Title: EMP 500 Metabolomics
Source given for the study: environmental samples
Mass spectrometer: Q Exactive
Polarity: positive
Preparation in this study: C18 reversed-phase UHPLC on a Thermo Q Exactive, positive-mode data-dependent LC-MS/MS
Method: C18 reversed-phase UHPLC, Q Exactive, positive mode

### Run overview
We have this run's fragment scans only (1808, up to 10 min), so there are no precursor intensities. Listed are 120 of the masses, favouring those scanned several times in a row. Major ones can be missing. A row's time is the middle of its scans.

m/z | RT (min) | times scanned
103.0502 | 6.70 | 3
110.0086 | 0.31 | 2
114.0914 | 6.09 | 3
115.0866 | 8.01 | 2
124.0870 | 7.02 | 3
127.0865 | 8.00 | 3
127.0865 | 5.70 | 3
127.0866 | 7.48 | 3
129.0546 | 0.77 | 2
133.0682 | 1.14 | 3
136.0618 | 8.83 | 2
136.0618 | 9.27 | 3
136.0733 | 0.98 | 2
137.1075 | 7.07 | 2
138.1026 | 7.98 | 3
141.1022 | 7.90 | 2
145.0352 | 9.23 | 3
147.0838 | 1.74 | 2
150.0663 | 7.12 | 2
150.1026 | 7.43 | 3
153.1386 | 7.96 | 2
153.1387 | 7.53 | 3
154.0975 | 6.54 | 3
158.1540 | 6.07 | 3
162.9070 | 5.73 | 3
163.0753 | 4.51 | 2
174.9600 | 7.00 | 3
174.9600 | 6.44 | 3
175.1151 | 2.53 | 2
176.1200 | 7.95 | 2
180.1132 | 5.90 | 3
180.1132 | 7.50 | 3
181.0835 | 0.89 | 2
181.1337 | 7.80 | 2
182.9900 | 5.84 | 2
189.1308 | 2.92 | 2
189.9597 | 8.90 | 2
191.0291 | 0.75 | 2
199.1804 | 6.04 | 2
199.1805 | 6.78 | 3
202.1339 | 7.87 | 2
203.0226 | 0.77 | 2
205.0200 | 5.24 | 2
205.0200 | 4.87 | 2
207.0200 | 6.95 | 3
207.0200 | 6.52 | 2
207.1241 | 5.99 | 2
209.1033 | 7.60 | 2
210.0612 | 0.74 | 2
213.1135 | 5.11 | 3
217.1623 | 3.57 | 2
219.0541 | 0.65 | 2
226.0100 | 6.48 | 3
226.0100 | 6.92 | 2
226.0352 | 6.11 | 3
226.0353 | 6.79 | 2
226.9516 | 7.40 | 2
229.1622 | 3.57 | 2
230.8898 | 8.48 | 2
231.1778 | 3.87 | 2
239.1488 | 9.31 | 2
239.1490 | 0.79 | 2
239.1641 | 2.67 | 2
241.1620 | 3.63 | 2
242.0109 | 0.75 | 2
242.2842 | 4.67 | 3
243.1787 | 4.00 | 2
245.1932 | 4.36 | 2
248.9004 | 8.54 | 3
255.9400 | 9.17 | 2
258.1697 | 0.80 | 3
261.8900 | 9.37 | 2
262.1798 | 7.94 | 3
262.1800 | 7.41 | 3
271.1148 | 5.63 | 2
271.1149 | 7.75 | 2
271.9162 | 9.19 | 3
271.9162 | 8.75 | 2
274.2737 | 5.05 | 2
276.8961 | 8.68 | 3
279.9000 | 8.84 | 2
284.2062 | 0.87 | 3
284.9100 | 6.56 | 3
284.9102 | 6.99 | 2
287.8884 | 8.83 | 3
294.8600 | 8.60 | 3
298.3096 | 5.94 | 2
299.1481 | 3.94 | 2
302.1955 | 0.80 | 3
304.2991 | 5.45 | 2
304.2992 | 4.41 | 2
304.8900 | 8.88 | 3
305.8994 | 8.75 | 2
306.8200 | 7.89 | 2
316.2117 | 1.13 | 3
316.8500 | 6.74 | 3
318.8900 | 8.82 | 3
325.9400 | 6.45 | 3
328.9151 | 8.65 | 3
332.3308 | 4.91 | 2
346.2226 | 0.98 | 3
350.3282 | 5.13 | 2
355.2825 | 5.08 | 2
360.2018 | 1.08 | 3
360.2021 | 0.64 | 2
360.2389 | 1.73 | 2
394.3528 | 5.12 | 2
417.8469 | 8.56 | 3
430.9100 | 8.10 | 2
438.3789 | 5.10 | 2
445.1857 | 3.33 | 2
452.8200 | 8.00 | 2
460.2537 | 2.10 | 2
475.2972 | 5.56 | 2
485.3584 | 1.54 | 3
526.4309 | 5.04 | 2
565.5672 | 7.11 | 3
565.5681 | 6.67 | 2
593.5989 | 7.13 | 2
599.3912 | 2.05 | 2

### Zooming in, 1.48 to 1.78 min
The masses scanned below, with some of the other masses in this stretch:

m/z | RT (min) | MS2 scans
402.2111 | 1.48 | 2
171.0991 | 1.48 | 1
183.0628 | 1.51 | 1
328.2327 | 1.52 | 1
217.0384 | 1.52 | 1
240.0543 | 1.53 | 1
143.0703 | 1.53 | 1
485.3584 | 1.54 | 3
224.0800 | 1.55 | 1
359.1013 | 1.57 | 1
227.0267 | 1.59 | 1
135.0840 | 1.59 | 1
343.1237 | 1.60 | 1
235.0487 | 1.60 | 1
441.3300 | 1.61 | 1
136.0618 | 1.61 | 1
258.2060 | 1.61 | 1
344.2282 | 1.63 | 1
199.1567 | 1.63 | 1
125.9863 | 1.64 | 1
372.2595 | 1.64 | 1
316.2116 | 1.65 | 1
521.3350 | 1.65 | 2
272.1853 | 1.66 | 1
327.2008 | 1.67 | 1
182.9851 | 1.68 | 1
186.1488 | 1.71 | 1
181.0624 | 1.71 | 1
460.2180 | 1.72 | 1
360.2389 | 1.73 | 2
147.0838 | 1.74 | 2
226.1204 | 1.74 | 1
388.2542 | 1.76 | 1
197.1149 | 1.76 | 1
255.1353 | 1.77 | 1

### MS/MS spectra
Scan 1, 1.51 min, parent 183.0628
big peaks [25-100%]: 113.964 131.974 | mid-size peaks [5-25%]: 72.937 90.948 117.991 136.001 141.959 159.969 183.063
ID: Tentative composition C7H12NaO4+. Much of the strong signal is not assigned to this ion.

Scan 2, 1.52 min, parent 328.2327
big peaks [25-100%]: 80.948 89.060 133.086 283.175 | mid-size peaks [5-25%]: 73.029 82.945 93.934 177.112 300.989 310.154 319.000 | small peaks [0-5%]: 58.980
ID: [M+NH4]+ of C14H30O7; best candidate, uncertain: CCOCCOCCOCCOCCOCCOCCO. (p = 0.61). Likely class: Organooxygen compounds.
Structure candidates for C14H30O7 [M+NH4]+, most likely first:
0.61 CCOCCOCCOCCOCCOCCOCCO
0.39 not listed
Peaks:
73.029 C3H5O2+
89.060 C4H9O2+
133.086 C6H13O3+
177.112 C8H17O4+
283.175 C12H27O7+

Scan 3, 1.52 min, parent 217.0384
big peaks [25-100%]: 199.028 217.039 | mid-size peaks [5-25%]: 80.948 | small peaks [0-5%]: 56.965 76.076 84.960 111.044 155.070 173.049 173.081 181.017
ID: Reads as metal adduct ion. (p = 0.60)

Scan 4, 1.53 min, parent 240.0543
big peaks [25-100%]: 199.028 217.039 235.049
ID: Reads as metal adduct ion. (p = 0.58)

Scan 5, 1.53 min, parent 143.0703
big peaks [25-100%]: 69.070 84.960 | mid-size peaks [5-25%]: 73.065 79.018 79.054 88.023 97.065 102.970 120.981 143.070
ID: Ion formula C7H11O3+; adduct and structure open. Much of the strong signal is not assigned to this ion.

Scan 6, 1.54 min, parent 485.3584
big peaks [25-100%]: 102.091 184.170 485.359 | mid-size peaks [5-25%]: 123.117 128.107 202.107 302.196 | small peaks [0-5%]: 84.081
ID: Likely CC1(C)CC(OC(=O)CCC(=O)OC2CC(C)(C)N(CCO)C(C)(C)C2)CC(C)(C)N1CCO (C26H48N2O6, [M+H]+). (p = 0.72). Likely class: Piperidines.
Structure candidates for C26H48N2O6 [M+H]+, most likely first:
0.72 CC1(C)CC(OC(=O)CCC(=O)OC2CC(C)(C)N(CCO)C(C)(C)C2)CC(C)(C)N1CCO
0.04 CCON1C(C)(C)CC(OC(=O)CCC(=O)OC2CC(C)(C)N(OCC)C(C)(C)C2)CC1(C)C
0.24 not listed
Peaks:
84.081 C5H10N+ tetrahydropyridinium (piperidine type)
102.091 C5H12NO+
123.117 C9H15+
128.107 C7H14NO+
184.170 C11H22NO+ (piece *C1CC(C)(C)N(CCO)C(C)(C)C1)
202.107 C9H16NO4+
302.196 C15H28NO5+ (piece *OC(=O)CCC(=O)OC1CC(C)(C)N(CCO)C(C)(C)C1)
485.359 precursor

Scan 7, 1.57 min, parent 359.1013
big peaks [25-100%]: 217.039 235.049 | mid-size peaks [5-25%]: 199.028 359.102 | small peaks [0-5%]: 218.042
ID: Tentative formulas, best first: C13H19N4O6S+ 0.11.

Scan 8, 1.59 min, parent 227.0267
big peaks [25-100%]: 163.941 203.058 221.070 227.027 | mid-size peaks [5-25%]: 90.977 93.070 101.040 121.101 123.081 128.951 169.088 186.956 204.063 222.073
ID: Reads as inorganic or metal-containing ion. This scan alone may not settle the call. (p = 0.78)

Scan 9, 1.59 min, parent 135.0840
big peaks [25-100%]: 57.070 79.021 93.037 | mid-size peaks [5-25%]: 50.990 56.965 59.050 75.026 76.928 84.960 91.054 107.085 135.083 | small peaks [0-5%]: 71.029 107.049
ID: Ion C6H15OS+, likely [M+H]+ of C6H14OS; structure open. (p = 0.89).
Peaks:
50.990 H3OS+
57.070 C4H9+
59.050 C3H7O+
75.026 C3H7S+
79.021 C2H7OS+
93.037 C3H9OS+
135.083 precursor

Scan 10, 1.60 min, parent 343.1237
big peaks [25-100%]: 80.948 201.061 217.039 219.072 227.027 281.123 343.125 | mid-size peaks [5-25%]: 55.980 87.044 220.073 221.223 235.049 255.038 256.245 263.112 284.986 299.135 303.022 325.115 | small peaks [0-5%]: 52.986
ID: Losses from the precursor: CO2 to 299.135. By mass alone: 87.044 C4H7O2+.

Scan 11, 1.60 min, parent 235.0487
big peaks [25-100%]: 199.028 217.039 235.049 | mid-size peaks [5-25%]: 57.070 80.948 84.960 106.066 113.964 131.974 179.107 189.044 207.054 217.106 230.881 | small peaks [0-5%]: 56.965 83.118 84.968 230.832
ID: Reads as metal adduct ion. (p = 0.75)

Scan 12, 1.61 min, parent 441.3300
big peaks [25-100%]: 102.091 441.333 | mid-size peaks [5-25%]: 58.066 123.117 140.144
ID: Ion C24H45N2O5+, likely [M+H]+ of C24H44N2O5; structure open. (p = 0.89). Likely class: Piperidines.
Structure candidates for C24H44N2O5 [M+H]+, most likely first:
0.16 CC1(C)CC(OC(=O)CCC(=O)OC2CC(C)(C)N(CCO)C(C)(C)C2)CC(C)(C)N1 (in silico)
0.84 not listed
Peaks:
58.066 C3H8N+
102.091 C5H12NO+
123.117 C9H15+
140.144 C9H18N+
441.333 precursor

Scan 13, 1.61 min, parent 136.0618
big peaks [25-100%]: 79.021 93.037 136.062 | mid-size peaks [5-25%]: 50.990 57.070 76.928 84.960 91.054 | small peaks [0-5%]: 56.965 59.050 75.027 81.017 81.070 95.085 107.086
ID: Tentative composition C5H6N5+. Much of the strong signal is not assigned to this ion.

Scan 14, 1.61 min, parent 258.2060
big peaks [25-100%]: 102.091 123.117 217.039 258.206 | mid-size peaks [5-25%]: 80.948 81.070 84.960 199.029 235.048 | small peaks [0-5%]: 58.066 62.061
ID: Ion formula C14H28NO3+; adduct and structure open. This scan alone may not settle the call. (p = 0.96).
Peaks:
58.066 C3H8N+
62.061 C2H8NO+
81.070 C6H9+
102.091 C5H12NO+
123.117 C9H15+
258.206 precursor

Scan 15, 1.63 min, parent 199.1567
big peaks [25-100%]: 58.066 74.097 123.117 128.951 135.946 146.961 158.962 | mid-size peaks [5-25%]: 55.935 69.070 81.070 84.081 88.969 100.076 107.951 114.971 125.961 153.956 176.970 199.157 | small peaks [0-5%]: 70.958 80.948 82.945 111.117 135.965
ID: By mass alone: 123.117 C9H15+, 84.081 C5H10N+, 74.097 C4H12N+, 58.066 C3H8N+.

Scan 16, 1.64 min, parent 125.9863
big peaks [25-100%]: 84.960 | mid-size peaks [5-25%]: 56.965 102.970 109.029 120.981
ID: Likely calcium adduct ion: CaC3H4NO2+. (p = 0.65)

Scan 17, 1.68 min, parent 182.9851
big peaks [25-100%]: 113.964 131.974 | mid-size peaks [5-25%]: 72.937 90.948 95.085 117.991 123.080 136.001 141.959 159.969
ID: Reads as inorganic or metal-containing ion. (p = 0.80)

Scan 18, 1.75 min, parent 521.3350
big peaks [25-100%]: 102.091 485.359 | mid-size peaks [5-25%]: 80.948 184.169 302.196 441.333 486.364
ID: Losses from the precursor: HCl to 485.359. By mass alone: 102.091 C5H12NO+.

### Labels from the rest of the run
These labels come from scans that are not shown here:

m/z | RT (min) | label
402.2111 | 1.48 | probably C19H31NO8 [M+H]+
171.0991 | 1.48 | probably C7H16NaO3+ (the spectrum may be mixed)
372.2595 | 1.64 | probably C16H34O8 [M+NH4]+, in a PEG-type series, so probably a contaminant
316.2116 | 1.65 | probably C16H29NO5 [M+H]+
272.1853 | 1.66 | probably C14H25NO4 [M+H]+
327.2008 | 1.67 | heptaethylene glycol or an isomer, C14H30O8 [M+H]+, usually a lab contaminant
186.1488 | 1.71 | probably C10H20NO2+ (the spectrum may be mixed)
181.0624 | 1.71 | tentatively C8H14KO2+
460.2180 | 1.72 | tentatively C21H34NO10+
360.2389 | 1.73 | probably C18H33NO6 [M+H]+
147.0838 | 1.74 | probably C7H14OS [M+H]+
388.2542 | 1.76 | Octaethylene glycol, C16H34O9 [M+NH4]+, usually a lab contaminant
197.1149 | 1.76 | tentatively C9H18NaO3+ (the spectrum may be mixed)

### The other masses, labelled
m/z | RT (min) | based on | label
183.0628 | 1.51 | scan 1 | tentatively C7H12NaO4+ (the spectrum may be mixed)
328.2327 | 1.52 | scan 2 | tentatively CCOCCOCCOCCOCCOCCOCCO, C14H30O7 [M+NH4]+, usually a lab contaminant
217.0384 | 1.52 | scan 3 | probably a metal adduct ion
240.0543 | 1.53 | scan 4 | probably a metal adduct ion
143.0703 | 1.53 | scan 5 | probably C7H11O3+ (the spectrum may be mixed)
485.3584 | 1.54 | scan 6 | likely CC1(C)CC(OC(=O)CCC(=O)OC2CC(C)(C)N(CCO)C(C)(C)C2)CC(C)(C)N1CCO, C26H48N2O6 [M+H]+, usually a lab contaminant
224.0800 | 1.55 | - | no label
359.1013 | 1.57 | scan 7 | no label
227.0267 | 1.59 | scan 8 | probably an inorganic or metal-containing ion
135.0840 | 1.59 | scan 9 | probably C6H14OS [M+H]+
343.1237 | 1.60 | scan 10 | no label
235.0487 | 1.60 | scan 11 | probably a metal adduct ion
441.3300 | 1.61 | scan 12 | probably C24H44N2O5 [M+H]+
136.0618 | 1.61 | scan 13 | tentatively C5H6N5+ (the spectrum may be mixed)
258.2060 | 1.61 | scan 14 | probably C14H28NO3+
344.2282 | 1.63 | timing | probably [M+NH4]+ of the molecule that gives 327.2008 (heptaethylene glycol or an isomer), usually a lab contaminant
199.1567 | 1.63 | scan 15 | no label
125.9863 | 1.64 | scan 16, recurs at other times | probably a calcium adduct ion (perhaps background, or a peak's tail)
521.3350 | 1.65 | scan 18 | no label
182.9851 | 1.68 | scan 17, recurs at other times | probably an inorganic or metal-containing ion (perhaps background, or a peak's tail)
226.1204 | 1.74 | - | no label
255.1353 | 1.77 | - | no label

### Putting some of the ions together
- At 1.67 min, 2 masses probably come from one molecule, heptaethylene glycol or an isomer (C14H30O8), usually a lab contaminant: 327.2008 [M+H]+ and 344.2282 [M+NH4]+.